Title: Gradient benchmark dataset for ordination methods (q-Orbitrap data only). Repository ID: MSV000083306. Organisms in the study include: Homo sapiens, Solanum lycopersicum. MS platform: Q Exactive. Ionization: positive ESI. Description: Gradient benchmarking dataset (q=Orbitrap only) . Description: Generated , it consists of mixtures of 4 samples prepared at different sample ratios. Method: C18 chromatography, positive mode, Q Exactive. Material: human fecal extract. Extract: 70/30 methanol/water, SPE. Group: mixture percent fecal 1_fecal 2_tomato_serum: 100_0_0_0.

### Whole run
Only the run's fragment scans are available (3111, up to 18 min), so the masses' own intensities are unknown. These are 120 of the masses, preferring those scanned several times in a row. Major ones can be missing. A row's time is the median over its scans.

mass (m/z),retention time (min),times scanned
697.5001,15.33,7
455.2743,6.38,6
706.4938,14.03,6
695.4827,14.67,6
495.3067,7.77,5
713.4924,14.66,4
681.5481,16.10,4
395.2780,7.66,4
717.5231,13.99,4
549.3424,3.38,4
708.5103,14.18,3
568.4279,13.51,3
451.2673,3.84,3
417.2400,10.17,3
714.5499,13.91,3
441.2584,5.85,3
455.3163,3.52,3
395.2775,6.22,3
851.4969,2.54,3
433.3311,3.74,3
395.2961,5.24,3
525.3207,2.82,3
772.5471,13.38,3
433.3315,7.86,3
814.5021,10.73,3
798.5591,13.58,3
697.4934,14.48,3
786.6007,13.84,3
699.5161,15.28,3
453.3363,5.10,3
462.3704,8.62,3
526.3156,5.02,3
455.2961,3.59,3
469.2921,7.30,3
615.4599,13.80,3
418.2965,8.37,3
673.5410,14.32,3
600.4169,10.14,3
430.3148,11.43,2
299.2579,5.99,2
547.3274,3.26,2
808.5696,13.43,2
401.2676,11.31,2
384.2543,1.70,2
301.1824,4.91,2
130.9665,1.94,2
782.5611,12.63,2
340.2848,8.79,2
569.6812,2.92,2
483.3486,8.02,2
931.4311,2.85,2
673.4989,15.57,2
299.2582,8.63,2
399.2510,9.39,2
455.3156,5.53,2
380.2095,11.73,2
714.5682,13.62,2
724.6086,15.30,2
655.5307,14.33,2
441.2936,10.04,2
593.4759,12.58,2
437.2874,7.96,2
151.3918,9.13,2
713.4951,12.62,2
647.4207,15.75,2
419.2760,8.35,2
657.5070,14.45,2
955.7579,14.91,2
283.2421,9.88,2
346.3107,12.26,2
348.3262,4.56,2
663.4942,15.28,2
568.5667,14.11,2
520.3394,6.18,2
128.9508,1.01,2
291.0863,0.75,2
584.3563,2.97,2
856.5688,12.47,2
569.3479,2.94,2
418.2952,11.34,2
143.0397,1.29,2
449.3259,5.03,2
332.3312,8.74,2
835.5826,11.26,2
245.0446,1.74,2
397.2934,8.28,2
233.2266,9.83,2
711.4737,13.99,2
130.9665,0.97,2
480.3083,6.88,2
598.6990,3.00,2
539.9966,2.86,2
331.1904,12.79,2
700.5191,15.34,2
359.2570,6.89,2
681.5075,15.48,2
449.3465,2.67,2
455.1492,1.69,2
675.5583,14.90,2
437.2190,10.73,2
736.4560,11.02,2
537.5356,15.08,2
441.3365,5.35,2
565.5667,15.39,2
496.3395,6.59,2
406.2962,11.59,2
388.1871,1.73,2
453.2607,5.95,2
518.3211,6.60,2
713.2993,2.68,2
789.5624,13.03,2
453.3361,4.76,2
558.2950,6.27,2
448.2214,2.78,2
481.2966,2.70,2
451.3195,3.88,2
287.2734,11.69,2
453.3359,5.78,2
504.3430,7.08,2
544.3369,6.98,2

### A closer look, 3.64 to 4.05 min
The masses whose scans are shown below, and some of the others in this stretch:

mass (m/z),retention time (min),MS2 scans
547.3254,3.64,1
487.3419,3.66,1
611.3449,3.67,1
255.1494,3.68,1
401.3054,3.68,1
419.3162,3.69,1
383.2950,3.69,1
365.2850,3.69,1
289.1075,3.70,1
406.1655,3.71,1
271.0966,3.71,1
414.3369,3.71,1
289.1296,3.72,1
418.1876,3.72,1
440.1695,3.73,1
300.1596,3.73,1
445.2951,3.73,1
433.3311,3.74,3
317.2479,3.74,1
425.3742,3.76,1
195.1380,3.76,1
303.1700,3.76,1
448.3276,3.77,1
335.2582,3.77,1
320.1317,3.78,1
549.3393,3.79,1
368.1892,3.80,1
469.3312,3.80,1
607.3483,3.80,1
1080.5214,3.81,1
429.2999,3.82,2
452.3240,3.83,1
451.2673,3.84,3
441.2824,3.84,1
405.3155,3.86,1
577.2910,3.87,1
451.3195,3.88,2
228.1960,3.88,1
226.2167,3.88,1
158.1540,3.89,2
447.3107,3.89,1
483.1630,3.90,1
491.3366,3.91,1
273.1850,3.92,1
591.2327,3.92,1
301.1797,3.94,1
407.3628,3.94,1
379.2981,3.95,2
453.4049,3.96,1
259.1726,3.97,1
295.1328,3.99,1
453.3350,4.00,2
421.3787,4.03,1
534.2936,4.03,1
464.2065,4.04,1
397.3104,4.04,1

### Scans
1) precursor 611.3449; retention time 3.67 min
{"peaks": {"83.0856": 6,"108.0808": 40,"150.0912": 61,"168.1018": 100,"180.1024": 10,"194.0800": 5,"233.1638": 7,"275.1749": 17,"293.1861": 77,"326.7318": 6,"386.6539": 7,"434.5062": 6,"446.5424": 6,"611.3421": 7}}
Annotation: Ion C33H47N4O7+, likely [M+H]+ of C33H46N4O7; structure open. Class: Tetrapyrroles and derivatives.
Peak formulas, by exact mass: 83.0856: C6H11+; 108.0808: C7H10N+; 150.0912: C9H12NO+; 168.1018: C9H14NO2+; 180.1024: C10H14NO2+; 233.1638: C14H21N2O+; 275.1749: C16H23N2O2+; 293.1861: C16H25N2O3+; 611.3421: C33H47N4O7+ precursor

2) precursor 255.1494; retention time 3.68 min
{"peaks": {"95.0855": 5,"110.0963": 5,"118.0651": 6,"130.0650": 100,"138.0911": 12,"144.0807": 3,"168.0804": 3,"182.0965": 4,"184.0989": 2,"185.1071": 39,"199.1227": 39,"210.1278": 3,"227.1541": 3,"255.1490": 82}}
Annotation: The ion is C16H19N2O+. Class: Indoles and derivatives.
Peak formulas, by exact mass: 95.0855: C7H11+ (loss of C9H8N2O); 110.0963: C7H12N+ (loss of C9H7NO); 118.0651: C8H8N+ (loss of C8H11NO); 130.0650: C9H8N+ (loss of C7H11NO); 138.0911: C8H12NO+ (loss of C8H7N); 185.1071: C12H13N2+ (loss of C4H6O); 199.1227: C13H15N2+ (loss of C3H4O); 255.1490: C16H19N2O+ precursor

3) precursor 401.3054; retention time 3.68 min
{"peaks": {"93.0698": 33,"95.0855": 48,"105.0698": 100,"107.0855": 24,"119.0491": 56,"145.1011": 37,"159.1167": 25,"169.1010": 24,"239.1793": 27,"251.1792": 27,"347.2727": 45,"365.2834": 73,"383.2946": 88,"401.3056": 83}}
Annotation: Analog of Alfaxalone (CC(=O)C1CCC2C3CCC4CC(O)CCC4(C)C3C(=O)CC12C); mass difference +68.0626, +C5H8. Likely C26H40O3, observed as [M+H]+. The scaffold is a hypothesis.
Peak formulas, by exact mass: 93.0698: C7H9+; 95.0855: C7H11+; 105.0698: C8H9+; 107.0855: C8H11+; 145.1011: C11H13+; 159.1167: C12H15+; 239.1793: C18H23+ (loss of C8H18O3); 347.2727: C26H35+ (loss of 3 H2O); 365.2834: C26H37O+ (loss of 2 H2O); 383.2946: C26H39O2+ (loss of H2O); 401.3056: C26H41O3+ precursor

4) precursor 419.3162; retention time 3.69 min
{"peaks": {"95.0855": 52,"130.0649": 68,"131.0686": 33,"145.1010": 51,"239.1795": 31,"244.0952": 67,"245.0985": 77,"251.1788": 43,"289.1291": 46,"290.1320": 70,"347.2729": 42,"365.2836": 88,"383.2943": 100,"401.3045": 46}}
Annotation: Ion formula probably C26H43O4+. This ion alone may not settle the call.
Peak formulas, by exact mass: 95.0855: C7H11+; 145.1010: C11H13+; 347.2729: C26H35+; 365.2836: C26H37O+ (loss of 3 H2O); 383.2943: C26H39O2+ (loss of 2 H2O); 401.3045: C26H41O3+ (loss of H2O)

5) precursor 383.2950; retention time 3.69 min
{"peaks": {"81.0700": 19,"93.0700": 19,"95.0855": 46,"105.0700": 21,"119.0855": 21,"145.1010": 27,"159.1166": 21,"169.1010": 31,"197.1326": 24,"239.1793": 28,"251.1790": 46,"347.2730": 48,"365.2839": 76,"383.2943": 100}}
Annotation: Appears at about the same time as scan 3, and the two masses fit one molecule, C26H40O3, as [M+H]+ there and [M+H-H2O]+ here. The ion is then C26H39O2+.
Peak formulas, by exact mass: 81.0700: C6H9+; 93.0700: C7H9+; 95.0855: C7H11+; 105.0700: C8H9+; 119.0855: C9H11+; 145.1010: C11H13+; 159.1166: C12H15+; 169.1010: C13H13+; 197.1326: C15H17+ (loss of C11H22O2); 239.1793: C18H23+ (loss of C8H16O2); 251.1790: C19H23+ (loss of C7H16O2); 347.2730: C26H35+ (loss of 2 H2O); 365.2839: C26H37O+ (loss of H2O); 383.2943: C26H39O2+ precursor

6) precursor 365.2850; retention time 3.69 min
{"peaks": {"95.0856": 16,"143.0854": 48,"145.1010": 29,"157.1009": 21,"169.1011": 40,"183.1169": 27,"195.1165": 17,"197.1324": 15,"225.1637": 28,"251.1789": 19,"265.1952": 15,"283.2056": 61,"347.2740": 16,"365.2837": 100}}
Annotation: Appears at about the same time as scan 3, and the two masses fit one molecule, C26H40O3, as [M+H]+ there and [M+H-2H2O]+ here. That would make the ion C26H37O+.
Peak formulas, by exact mass: 95.0856: C7H11+; 143.0854: C11H11+; 145.1010: C11H13+; 157.1009: C12H13+; 169.1011: C13H13+ (loss of C13H24O); 183.1169: C14H15+ (loss of C12H22O); 195.1165: C15H15+ (loss of C11H22O); 197.1324: C15H17+ (loss of C11H20O); 225.1637: C17H21+ (loss of C9H16O); 251.1789: C19H23+ (loss of C7H14O); 265.1952: C20H25+ (loss of C6H12O); 283.2056: C20H27O+ (loss of C6H10); 347.2740: C26H35+ (loss of H2O); 365.2837: C26H37O+ precursor

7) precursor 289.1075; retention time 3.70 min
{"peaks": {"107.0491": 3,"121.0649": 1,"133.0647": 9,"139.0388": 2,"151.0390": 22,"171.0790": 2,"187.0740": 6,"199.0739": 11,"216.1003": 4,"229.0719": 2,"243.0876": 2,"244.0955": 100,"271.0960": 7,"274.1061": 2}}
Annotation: Ion formula probably C16H17O5+. This ion alone may not settle the call. Much of the strong signal is not assigned to this ion.

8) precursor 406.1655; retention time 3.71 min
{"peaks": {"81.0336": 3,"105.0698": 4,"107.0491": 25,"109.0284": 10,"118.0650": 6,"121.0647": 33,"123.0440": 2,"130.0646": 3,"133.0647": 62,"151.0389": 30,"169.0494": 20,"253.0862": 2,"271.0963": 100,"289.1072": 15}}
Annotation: Ion formula probably C24H24NO5+.
Peak formulas, by exact mass: 107.0491: C7H7O+; 109.0284: C6H5O2+; 118.0650: C8H8N+; 121.0647: C8H9O+; 133.0647: C9H9O+; 151.0389: C8H7O3+; 169.0494: C8H9O4+; 271.0963: C16H15O4+ (loss of C8H9NO); 289.1072: C16H17O5+ (loss of C8H7N)

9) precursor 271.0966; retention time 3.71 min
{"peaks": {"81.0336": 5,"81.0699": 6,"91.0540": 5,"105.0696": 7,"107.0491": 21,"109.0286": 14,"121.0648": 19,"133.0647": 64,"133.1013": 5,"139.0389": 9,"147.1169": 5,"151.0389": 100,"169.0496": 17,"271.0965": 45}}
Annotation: The ion is C16H15O4+.
Peak formulas, by exact mass: 81.0336: C5H5O+ (loss of C11H10O3); 81.0699: C6H9+ (loss of C10H6O4); 91.0540: C7H7+ (loss of C9H8O4); 105.0696: C8H9+ (loss of C8H6O4); 107.0491: C7H7O+ (loss of C9H8O3); 109.0286: C6H5O2+ (loss of C10H10O2); 121.0648: C8H9O+ (loss of C8H6O3); 133.0647: C9H9O+ (loss of C7H6O3); 139.0389: C7H7O3+ (loss of C9H8O); 151.0389: C8H7O3+ (loss of C8H8O); 169.0496: C8H9O4+ (loss of C8H6); 271.0965: C16H15O4+ precursor

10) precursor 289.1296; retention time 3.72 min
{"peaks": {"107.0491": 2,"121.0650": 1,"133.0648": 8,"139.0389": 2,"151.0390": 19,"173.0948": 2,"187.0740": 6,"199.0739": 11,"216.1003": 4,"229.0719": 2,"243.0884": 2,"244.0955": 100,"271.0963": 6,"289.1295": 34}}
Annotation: Formula only (level 4): ion C14H17N4O3+; adduct uncertain.
Peak formulas, by exact mass: 133.0648: C9H9O+ (loss of C5H8N4O2); 151.0390: C8H7O3+ (loss of C6H10N4); 199.0739: C11H9N3O+•; 244.0955: C12H12N4O2+•; 289.1295: C14H17N4O3+ precursor

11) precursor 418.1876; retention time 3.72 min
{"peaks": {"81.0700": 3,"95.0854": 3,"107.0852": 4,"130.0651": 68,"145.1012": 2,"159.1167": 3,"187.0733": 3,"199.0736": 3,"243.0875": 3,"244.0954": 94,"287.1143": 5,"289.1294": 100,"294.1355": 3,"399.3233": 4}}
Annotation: Fragments with one fitting formula: 130.0651 C9H8N+. Possible markers: 130.0651 (indole methylene).

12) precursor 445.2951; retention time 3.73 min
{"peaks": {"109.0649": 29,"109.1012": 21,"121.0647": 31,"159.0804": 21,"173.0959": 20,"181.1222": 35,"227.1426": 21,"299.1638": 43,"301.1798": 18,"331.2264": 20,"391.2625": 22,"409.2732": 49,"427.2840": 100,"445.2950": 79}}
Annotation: The ion is C27H41O5+. Class: Steroids and steroid derivatives.
Peak formulas, by exact mass: 109.0649: C7H9O+; 109.1012: C8H13+; 121.0647: C8H9O+; 159.0804: C11H11O+; 173.0959: C12H13O+; 181.1222: C11H17O2+; 227.1426: C16H19O+; 299.1638: C19H23O3+ (loss of C8H18O2); 301.1798: C19H25O3+ (loss of C8H16O2); 331.2264: C21H31O3+ (loss of C6H10O2); 391.2625: C27H35O2+ (loss of 3 H2O); 409.2732: C27H37O3+ (loss of 2 H2O); 427.2840: C27H39O4+ (loss of H2O); 445.2950: C27H41O5+ precursor

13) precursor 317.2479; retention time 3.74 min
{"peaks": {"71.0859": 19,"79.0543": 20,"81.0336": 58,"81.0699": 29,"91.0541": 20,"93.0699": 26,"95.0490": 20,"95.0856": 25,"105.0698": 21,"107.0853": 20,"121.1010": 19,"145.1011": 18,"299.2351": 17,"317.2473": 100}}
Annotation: The ion is C21H33O2+.
Peak formulas, by exact mass: 71.0859: C5H11+; 79.0543: C6H7+; 81.0336: C5H5O+; 81.0699: C6H9+; 91.0541: C7H7+; 93.0699: C7H9+; 95.0490: C6H7O+; 95.0856: C7H11+; 105.0698: C8H9+; 107.0853: C8H11+; 145.1011: C11H13+ (loss of C10H20O2); 317.2473: C21H33O2+ precursor

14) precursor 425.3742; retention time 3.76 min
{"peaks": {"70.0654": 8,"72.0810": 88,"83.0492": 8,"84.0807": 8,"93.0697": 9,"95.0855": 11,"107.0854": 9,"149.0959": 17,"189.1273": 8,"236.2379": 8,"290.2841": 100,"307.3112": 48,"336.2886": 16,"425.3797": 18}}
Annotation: Ion formula probably C25H49N2O3+.
Peak formulas, by exact mass: 70.0654: C4H8N+; 72.0810: C4H10N+; 83.0492: C5H7O+; 84.0807: C5H10N+; 93.0697: C7H9+; 95.0855: C7H11+; 107.0854: C8H11+; 149.0959: C10H13O+; 189.1273: C13H17O+; 236.2379: C16H30N+ (loss of C9H19NO3); 290.2841: C20H36N+ (loss of C5H13NO3); 307.3112: C20H39N2+ (loss of C5H10O3); 336.2886: C21H38NO2+ (loss of C4H11NO)

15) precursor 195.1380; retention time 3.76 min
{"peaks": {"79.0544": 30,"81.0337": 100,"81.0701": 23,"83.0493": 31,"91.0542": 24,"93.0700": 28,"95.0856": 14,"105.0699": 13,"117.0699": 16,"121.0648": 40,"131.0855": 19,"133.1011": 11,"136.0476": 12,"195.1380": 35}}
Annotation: The ion is C12H19O2+.
Peak formulas, by exact mass: 79.0544: C6H7+ (loss of C6H12O2); 81.0337: C5H5O+ (loss of C7H14O); 81.0701: C6H9+ (loss of C6H10O2); 83.0493: C5H7O+ (loss of C7H12O); 91.0542: C7H7+ (loss of C5H12O2); 93.0700: C7H9+ (loss of C5H10O2); 95.0856: C7H11+ (loss of C5H8O2); 105.0699: C8H9+ (loss of C4H10O2); 117.0699: C9H9+; 121.0648: C8H9O+ (loss of C4H10O); 131.0855: C10H11+; 195.1380: C12H19O2+ precursor

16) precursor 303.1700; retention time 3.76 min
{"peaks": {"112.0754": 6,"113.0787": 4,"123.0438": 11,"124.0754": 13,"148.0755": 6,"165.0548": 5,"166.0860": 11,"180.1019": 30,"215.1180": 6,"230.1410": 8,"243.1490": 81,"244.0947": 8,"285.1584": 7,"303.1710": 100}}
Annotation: Tentatively CCC1=C(C)C(=O)NC1=Cc1[nH]c(C)c(CCC(=O)O)c1C or a related isomer (C17H22N2O3, [M+H]+). Class: Tetrapyrroles and derivatives.
Chance of each structure for C17H22N2O3 [M+H]+: CCC1=C(C)C(=O)NC1=Cc1[nH]c(C)c(CCC(=O)O)c1C, p=29%; CCC1=C(CC)C(=Cc2[nH]cc(CCC(=O)O)c2C)NC1=O, p=5%; CCC1=C(C)C(=O)NC1=Cc1cc(C)c(CCCC(=O)O)[nH]1, p=4%; not listed, p=62%
Peak formulas, by exact mass: 112.0754: C6H10NO+ (loss of C11H13NO2); 123.0438: C7H7O2+ (loss of C10H16N2O); 124.0754: C7H10NO+ (loss of C10H13NO2); 148.0755: C9H10NO+ (loss of C8H13NO2); 165.0548: C9H9O3+ (loss of C8H14N2); 166.0860: C9H12NO2+ (loss of C8H11NO); 180.1019: C10H14NO2+ (loss of C7H9NO); 215.1180: C13H15N2O+ (loss of C4H8O2); 243.1490: C15H19N2O+ (loss of C2H4O2); 303.1710: C17H23N2O3+ precursor

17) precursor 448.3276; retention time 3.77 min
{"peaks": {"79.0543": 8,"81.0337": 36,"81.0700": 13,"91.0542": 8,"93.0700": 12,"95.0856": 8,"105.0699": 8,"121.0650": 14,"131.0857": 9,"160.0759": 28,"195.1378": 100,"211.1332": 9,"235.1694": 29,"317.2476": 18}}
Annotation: Candidate ion formulas, none certain: C23H46NO7+, score 0.80. If C23H46NO7+: peaks explained: 317.2476 C21H33O2+, 235.1694 C15H23O2+, 211.1332 C12H19O3+, 195.1378 C12H19O2+, 160.0759 C10H10NO+, 131.0857 C10H11+, 121.0650 C8H9O+, 105.0699 C8H9+, 95.0856 C7H11+, 93.0700 C7H9+, 91.0542 C7H7+, 81.0700 C6H9+, 81.0337 C5H5O+, 79.0543 C6H7+.

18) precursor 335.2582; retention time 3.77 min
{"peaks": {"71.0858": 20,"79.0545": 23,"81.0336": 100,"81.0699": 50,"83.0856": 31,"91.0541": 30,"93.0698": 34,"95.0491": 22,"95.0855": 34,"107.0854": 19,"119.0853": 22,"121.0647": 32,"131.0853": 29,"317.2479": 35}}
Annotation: The ion is C21H35O3+.
Peak formulas, by exact mass: 71.0858: C5H11+; 79.0545: C6H7+; 81.0336: C5H5O+; 81.0699: C6H9+; 83.0856: C6H11+; 91.0541: C7H7+; 93.0698: C7H9+; 95.0491: C6H7O+; 95.0855: C7H11+; 107.0854: C8H11+; 119.0853: C9H11+; 121.0647: C8H9O+; 131.0853: C10H11+; 317.2479: C21H33O2+ (loss of H2O)

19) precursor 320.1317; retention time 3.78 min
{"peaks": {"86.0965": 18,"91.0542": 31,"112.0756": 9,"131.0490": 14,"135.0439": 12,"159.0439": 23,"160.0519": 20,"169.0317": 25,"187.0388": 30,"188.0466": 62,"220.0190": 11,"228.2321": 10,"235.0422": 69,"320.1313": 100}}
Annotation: Ion C17H22NO3S+, likely [M+H]+ of C17H21NO3S; structure open.
Peak formulas, by exact mass: 86.0965: C5H12N+; 91.0542: C7H7+; 112.0756: C6H10NO+; 131.0490: C9H7O+ (loss of C8H15NO2S); 135.0439: C8H7O2+ (loss of C9H15NOS); 159.0439: C10H7O2+ (loss of C7H15NOS); 160.0519: C10H8O2+•; 169.0317: C8H9O2S+ (loss of C9H13NO); 187.0388: C11H7O3+ (loss of C6H15NS); 188.0466: C11H8O3+•; 220.0190: C11H8O3S+•; 235.0422: C12H11O3S+ (loss of C5H11N); 320.1313: C17H22NO3S+ precursor

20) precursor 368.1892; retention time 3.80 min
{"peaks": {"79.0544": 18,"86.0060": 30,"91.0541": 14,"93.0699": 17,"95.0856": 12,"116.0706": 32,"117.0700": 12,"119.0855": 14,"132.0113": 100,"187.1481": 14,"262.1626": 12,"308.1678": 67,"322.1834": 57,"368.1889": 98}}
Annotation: Ion C19H30NO4S+, likely [M+H]+ of C19H29NO4S; structure open.
Peak formulas, by exact mass: 79.0544: C6H7+; 86.0060: C3H4NS+; 91.0541: C7H7+; 93.0699: C7H9+; 95.0856: C7H11+; 116.0706: C5H10NO2+; 117.0700: C9H9+; 119.0855: C9H11+; 132.0113: C4H6NO2S+; 187.1481: C14H19+ (loss of C5H11NO4S); 262.1626: C16H24NS+ (loss of C3H6O4); 308.1678: C17H26NO2S+ (loss of C2H4O2); 322.1834: C18H28NO2S+ (loss of CH2O2); 368.1889: C19H30NO4S+ precursor

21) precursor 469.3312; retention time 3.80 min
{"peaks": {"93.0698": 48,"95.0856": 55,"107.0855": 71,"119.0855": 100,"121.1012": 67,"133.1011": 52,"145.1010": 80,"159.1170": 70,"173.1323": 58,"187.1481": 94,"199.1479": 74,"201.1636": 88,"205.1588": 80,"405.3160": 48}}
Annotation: The ion is C30H45O4+. Class: Prenol lipids.
Peak formulas, by exact mass: 93.0698: C7H9+; 95.0856: C7H11+; 107.0855: C8H11+; 119.0855: C9H11+; 145.1010: C11H13+; 159.1170: C12H15+; 173.1323: C13H17+; 187.1481: C14H19+; 199.1479: C15H19+; 201.1636: C15H21+; 205.1588: C14H21O+; 405.3160: C29H41O+ (loss of CH2O2 + H2O)

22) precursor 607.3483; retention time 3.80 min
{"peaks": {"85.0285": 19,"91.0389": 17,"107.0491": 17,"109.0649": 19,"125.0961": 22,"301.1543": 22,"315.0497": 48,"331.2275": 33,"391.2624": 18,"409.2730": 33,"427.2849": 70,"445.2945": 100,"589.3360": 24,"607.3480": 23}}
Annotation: Ion C33H51O10+, likely [M+H]+ of C33H50O10; structure open.
Peak formulas, by exact mass: 85.0285: C4H5O2+; 91.0389: C3H7O3+; 107.0491: C7H7O+; 109.0649: C7H9O+; 125.0961: C8H13O+; 315.0497: C16H11O7+; 331.2275: C21H31O3+; 409.2730: C27H37O3+ (loss of C6H14O7); 427.2849: C27H39O4+ (loss of C6H12O6); 445.2945: C27H41O5+ (loss of C6H10O5); 589.3360: C33H49O9+ (loss of H2O); 607.3480: C33H51O10+ precursor

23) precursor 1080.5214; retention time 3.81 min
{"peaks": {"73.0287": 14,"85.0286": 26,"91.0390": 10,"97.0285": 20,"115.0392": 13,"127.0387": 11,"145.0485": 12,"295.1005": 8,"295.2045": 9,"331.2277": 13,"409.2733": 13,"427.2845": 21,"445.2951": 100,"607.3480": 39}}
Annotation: Level 3: C50H78O24 | [M+NH4]+ | CC1CCC2(OC1)OC1CC3C4CCC5CC(OC6OC(CO)C(OC7OC(CO)C(O)C(OC8OCC(O)C(O)C8O)C7OC7OC(CO)C(O)C(O)C7O)C(O)C6O)C(O)CC5(C)C4=CC(=O)C3(C)C1C2C or isomer. (Lipids and lipid-like molecules > Steroids and steroid derivatives).
Peak formulas, by exact mass: 73.0287: C3H5O2+; 85.0286: C4H5O2+; 91.0390: C3H7O3+; 97.0285: C5H5O2+; 115.0392: C5H7O3+; 127.0387: C6H7O3+; 295.2045: C21H27O+; 331.2277: C21H31O3+; 409.2733: C27H37O3+; 427.2845: C27H39O4+; 445.2951: C27H41O5+; 607.3480: C33H51O10+

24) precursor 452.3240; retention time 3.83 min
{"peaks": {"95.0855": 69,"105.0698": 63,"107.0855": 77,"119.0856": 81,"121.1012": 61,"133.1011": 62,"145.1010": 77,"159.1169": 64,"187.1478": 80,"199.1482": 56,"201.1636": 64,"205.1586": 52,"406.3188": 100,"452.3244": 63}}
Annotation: The ion is C30H43O3+. Class: Prenol lipids. The selected precursor is its M+1 isotope peak.

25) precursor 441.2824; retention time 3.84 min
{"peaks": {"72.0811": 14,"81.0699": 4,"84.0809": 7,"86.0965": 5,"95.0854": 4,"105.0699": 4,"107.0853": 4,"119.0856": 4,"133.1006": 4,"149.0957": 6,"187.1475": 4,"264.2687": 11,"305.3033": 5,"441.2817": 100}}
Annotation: Fragments with one fitting formula: 149.0957 C10H13O+, 119.0856 C9H11+, 107.0853 C8H11+, 105.0699 C8H9+, 95.0854 C7H11+, 86.0965 C5H12N+, 84.0809 C5H10N+, 81.0699 C6H9+, 72.0811 C4H10N+. Possible markers: 86.0965 (leucine or isoleucine immonium), 84.0809 (lysine or pipecolate immonium).

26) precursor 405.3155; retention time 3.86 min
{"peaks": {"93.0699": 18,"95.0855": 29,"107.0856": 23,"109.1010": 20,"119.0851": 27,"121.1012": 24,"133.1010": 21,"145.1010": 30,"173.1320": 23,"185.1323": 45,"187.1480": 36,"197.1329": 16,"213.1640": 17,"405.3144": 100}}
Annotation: The ion is C29H41O+.
Peak formulas, by exact mass: 93.0699: C7H9+; 95.0855: C7H11+; 107.0856: C8H11+; 109.1010: C8H13+; 119.0851: C9H11+; 145.1010: C11H13+; 173.1320: C13H17+; 185.1323: C14H17+; 187.1480: C14H19+; 197.1329: C15H17+; 213.1640: C16H21+ (loss of C13H20O); 405.3144: C29H41O+ precursor

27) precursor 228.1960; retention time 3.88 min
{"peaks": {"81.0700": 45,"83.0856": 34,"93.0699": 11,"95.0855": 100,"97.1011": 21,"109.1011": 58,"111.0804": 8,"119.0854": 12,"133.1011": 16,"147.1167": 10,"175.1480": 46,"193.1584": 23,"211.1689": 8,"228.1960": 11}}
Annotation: The ion is C13H26NO2+. Class: Fatty Acyls.
Peak formulas, by exact mass: 81.0700: C6H9+ (loss of C7H17NO2); 83.0856: C6H11+ (loss of C7H15NO2); 93.0699: C7H9+; 95.0855: C7H11+ (loss of C6H15NO2); 97.1011: C7H13+ (loss of C6H13NO2); 109.1011: C8H13+ (loss of C5H13NO2); 111.0804: C7H11O+ (loss of C6H15NO); 119.0854: C9H11+; 147.1167: C11H15+; 175.1480: C13H19+ (loss of 2 H2O + NH3); 193.1584: C13H21O+ (loss of H2O + NH3); 211.1689: C13H23O2+ (loss of NH3); 228.1960: C13H26NO2+ precursor

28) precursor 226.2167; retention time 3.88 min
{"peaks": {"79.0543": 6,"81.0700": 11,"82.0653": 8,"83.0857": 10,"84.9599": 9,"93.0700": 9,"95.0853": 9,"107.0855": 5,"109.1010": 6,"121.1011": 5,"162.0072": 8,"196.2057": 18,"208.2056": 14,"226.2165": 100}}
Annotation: The ion is C14H28NO+.
Peak formulas, by exact mass: 79.0543: C6H7+; 81.0700: C6H9+ (loss of C8H19NO); 82.0653: C5H8N+ (loss of C9H20O); 83.0857: C6H11+ (loss of C8H17NO); 93.0700: C7H9+; 95.0853: C7H11+ (loss of C7H17NO); 107.0855: C8H11+; 109.1010: C8H13+ (loss of C6H15NO); 196.2057: C13H26N+ (loss of CH2O); 208.2056: C14H26N+ (loss of H2O); 226.2165: C14H28NO+ precursor

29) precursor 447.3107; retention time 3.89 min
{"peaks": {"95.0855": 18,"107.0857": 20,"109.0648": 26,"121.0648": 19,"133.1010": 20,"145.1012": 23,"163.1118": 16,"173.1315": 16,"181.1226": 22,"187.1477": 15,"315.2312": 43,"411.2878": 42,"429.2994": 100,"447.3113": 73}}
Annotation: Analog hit: Hecogenin | CC1CCC2(OC1)OC1CC3C4CCC5CC(O)CCC5(C)C4CC(=O)C3(C)C1C2C | [M+H]+ | delta +15.9949 | +O. That gives C27H42O5 ([M+H]+). Most simply an extra oxygen (hydroxylated or oxidized form), position undetermined. The link is tentative.
Peak formulas, by exact mass: 95.0855: C7H11+; 107.0857: C8H11+; 109.0648: C7H9O+; 121.0648: C8H9O+; 145.1012: C11H13+; 163.1118: C11H15O+; 173.1315: C13H17+; 187.1477: C14H19+; 315.2312: C21H31O2+ (loss of C6H12O3); 411.2878: C27H39O3+ (loss of 2 H2O); 429.2994: C27H41O4+ (loss of H2O); 447.3113: C27H43O5+ precursor

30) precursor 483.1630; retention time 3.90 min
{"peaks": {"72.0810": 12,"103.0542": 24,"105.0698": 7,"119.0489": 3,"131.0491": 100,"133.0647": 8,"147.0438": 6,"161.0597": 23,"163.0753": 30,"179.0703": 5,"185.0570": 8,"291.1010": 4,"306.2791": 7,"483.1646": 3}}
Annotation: Tentatively COc1cc(C(O)C(COC(C)=O)Oc2ccc(C=CCOC(C)=O)cc2OC)ccc1O or a related isomer (C24H28O9, [M+Na]+).
Chance of each structure for C24H28O9 [M+Na]+: COc1cc(C(O)C(COC(C)=O)Oc2ccc(C=CCOC(C)=O)cc2OC)ccc1O, p=31%; COc1cc(C(O)C(COC(C)=O)Oc2ccc(C=CCOC(C)=O)cc2)cc(OC)c1O, p=4%; not listed, p=65%
Peak formulas, by exact mass: 103.0542: C8H7+; 105.0698: C8H9+; 131.0491: C9H7O+; 133.0647: C9H9O+; 147.0438: C9H7O2+; 161.0597: C10H9O2+; 163.0753: C10H11O2+; 179.0703: C10H11O3+; 185.0570: C10H10NaO2+; 483.1646: C24H28NaO9+ precursor

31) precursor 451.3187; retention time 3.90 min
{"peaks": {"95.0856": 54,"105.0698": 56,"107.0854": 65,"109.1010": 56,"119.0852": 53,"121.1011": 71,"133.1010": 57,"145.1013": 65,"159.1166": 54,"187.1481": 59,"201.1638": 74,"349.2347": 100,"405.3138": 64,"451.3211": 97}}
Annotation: The ion is C30H43O3+.
Peak formulas, by exact mass: 95.0856: C7H11+; 105.0698: C8H9+; 107.0854: C8H11+; 109.1010: C8H13+; 119.0852: C9H11+; 145.1013: C11H13+; 159.1166: C12H15+; 187.1481: C14H19+; 201.1638: C15H21+; 405.3138: C29H41O+ (loss of CH2O2); 451.3211: C30H43O3+ precursor

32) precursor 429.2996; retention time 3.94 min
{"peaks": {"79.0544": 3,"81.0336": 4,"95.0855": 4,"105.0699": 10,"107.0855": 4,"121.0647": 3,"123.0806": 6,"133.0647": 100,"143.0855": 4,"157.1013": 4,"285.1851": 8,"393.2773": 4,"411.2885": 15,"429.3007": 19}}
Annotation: The ion is C27H41O4+.
Peak formulas, by exact mass: 95.0855: C7H11+; 105.0699: C8H9+; 107.0855: C8H11+; 123.0806: C8H11O+; 133.0647: C9H9O+; 157.1013: C12H13+; 285.1851: C19H25O2+ (loss of C8H16O2); 411.2885: C27H39O3+ (loss of H2O); 429.3007: C27H41O4+ precursor

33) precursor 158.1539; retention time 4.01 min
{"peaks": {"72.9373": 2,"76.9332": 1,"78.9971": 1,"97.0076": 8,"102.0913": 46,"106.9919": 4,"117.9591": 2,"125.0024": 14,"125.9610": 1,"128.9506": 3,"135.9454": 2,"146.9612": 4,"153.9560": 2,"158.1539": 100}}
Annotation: The ion is C9H20NO+.
Peak formulas, by exact mass: 102.0913: C5H12NO+ (loss of C4H8); 158.1539: C9H20NO+ precursor

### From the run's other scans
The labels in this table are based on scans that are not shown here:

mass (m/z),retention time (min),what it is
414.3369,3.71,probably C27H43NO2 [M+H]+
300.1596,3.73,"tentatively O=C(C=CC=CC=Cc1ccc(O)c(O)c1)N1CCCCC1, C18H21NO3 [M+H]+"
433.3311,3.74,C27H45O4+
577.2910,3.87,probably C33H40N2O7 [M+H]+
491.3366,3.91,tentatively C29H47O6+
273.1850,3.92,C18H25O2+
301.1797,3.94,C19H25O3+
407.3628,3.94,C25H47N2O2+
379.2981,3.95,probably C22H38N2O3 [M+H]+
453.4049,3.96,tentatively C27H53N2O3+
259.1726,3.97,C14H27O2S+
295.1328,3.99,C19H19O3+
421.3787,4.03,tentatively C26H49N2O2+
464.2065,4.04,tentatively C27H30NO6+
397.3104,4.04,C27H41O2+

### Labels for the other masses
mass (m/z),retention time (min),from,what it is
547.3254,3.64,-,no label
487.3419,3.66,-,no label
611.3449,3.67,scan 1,probably C33H46N4O7 [M+H]+
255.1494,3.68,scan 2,C16H19N2O+
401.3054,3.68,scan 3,probably C26H40O3 [M+H]+
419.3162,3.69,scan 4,tentatively C26H43O4+
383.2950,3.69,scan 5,C26H39O2+
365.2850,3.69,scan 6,C26H37O+
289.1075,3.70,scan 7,tentatively C16H17O5+ (the spectrum may be mixed)
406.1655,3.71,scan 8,tentatively C24H24NO5+
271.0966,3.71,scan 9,C16H15O4+
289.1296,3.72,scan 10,C14H17N4O3+
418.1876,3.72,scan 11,no label
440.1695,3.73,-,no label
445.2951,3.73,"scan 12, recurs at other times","C27H41O5+ (perhaps background, or a peak's tail)"
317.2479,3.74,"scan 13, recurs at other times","C21H33O2+ (perhaps background, or a peak's tail)"
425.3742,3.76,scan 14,tentatively C25H49N2O3+
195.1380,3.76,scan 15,C12H19O2+
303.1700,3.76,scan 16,"tentatively CCC1=C(C)C(=O)NC1=Cc1[nH]c(C)c(CCC(=O)O)c1C or an isomer, C17H22N2O3 [M+H]+"
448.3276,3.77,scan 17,no label
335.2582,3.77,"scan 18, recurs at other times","C21H35O3+ (perhaps background, or a peak's tail)"
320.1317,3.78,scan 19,probably C17H21NO3S [M+H]+
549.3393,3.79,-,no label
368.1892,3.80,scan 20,probably C19H29NO4S [M+H]+
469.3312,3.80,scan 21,C30H45O4+
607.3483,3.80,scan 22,probably C33H50O10 [M+H]+
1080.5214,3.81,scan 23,"tentatively CC1CCC2(OC1)OC1CC3C4CCC5CC(OC6OC(CO)C(OC7OC(CO)C(O)C(OC8OCC(O)C(O)C8O)C7OC7OC(CO)C(O)C(O)C7O)C(O)C6O)C(O)CC5(C)C4=CC(=O)C3(C)C1C2C or an isomer, C50H78O24 [M+NH4]+"
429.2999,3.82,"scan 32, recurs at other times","C27H41O4+ (perhaps background, or a peak's tail)"
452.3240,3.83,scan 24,perhaps an isotope peak of C30H43O3+
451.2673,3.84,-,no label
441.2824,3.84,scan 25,no label
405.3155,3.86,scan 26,C29H41O+
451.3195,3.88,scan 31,C30H43O3+
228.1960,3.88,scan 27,C13H26NO2+
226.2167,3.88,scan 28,C14H28NO+
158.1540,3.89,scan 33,C9H20NO+
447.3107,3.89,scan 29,probably C27H42O5 [M+H]+
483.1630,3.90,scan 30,"tentatively COc1cc(C(O)C(COC(C)=O)Oc2ccc(C=CCOC(C)=O)cc2OC)ccc1O or an isomer, C24H28O9 [M+Na]+"
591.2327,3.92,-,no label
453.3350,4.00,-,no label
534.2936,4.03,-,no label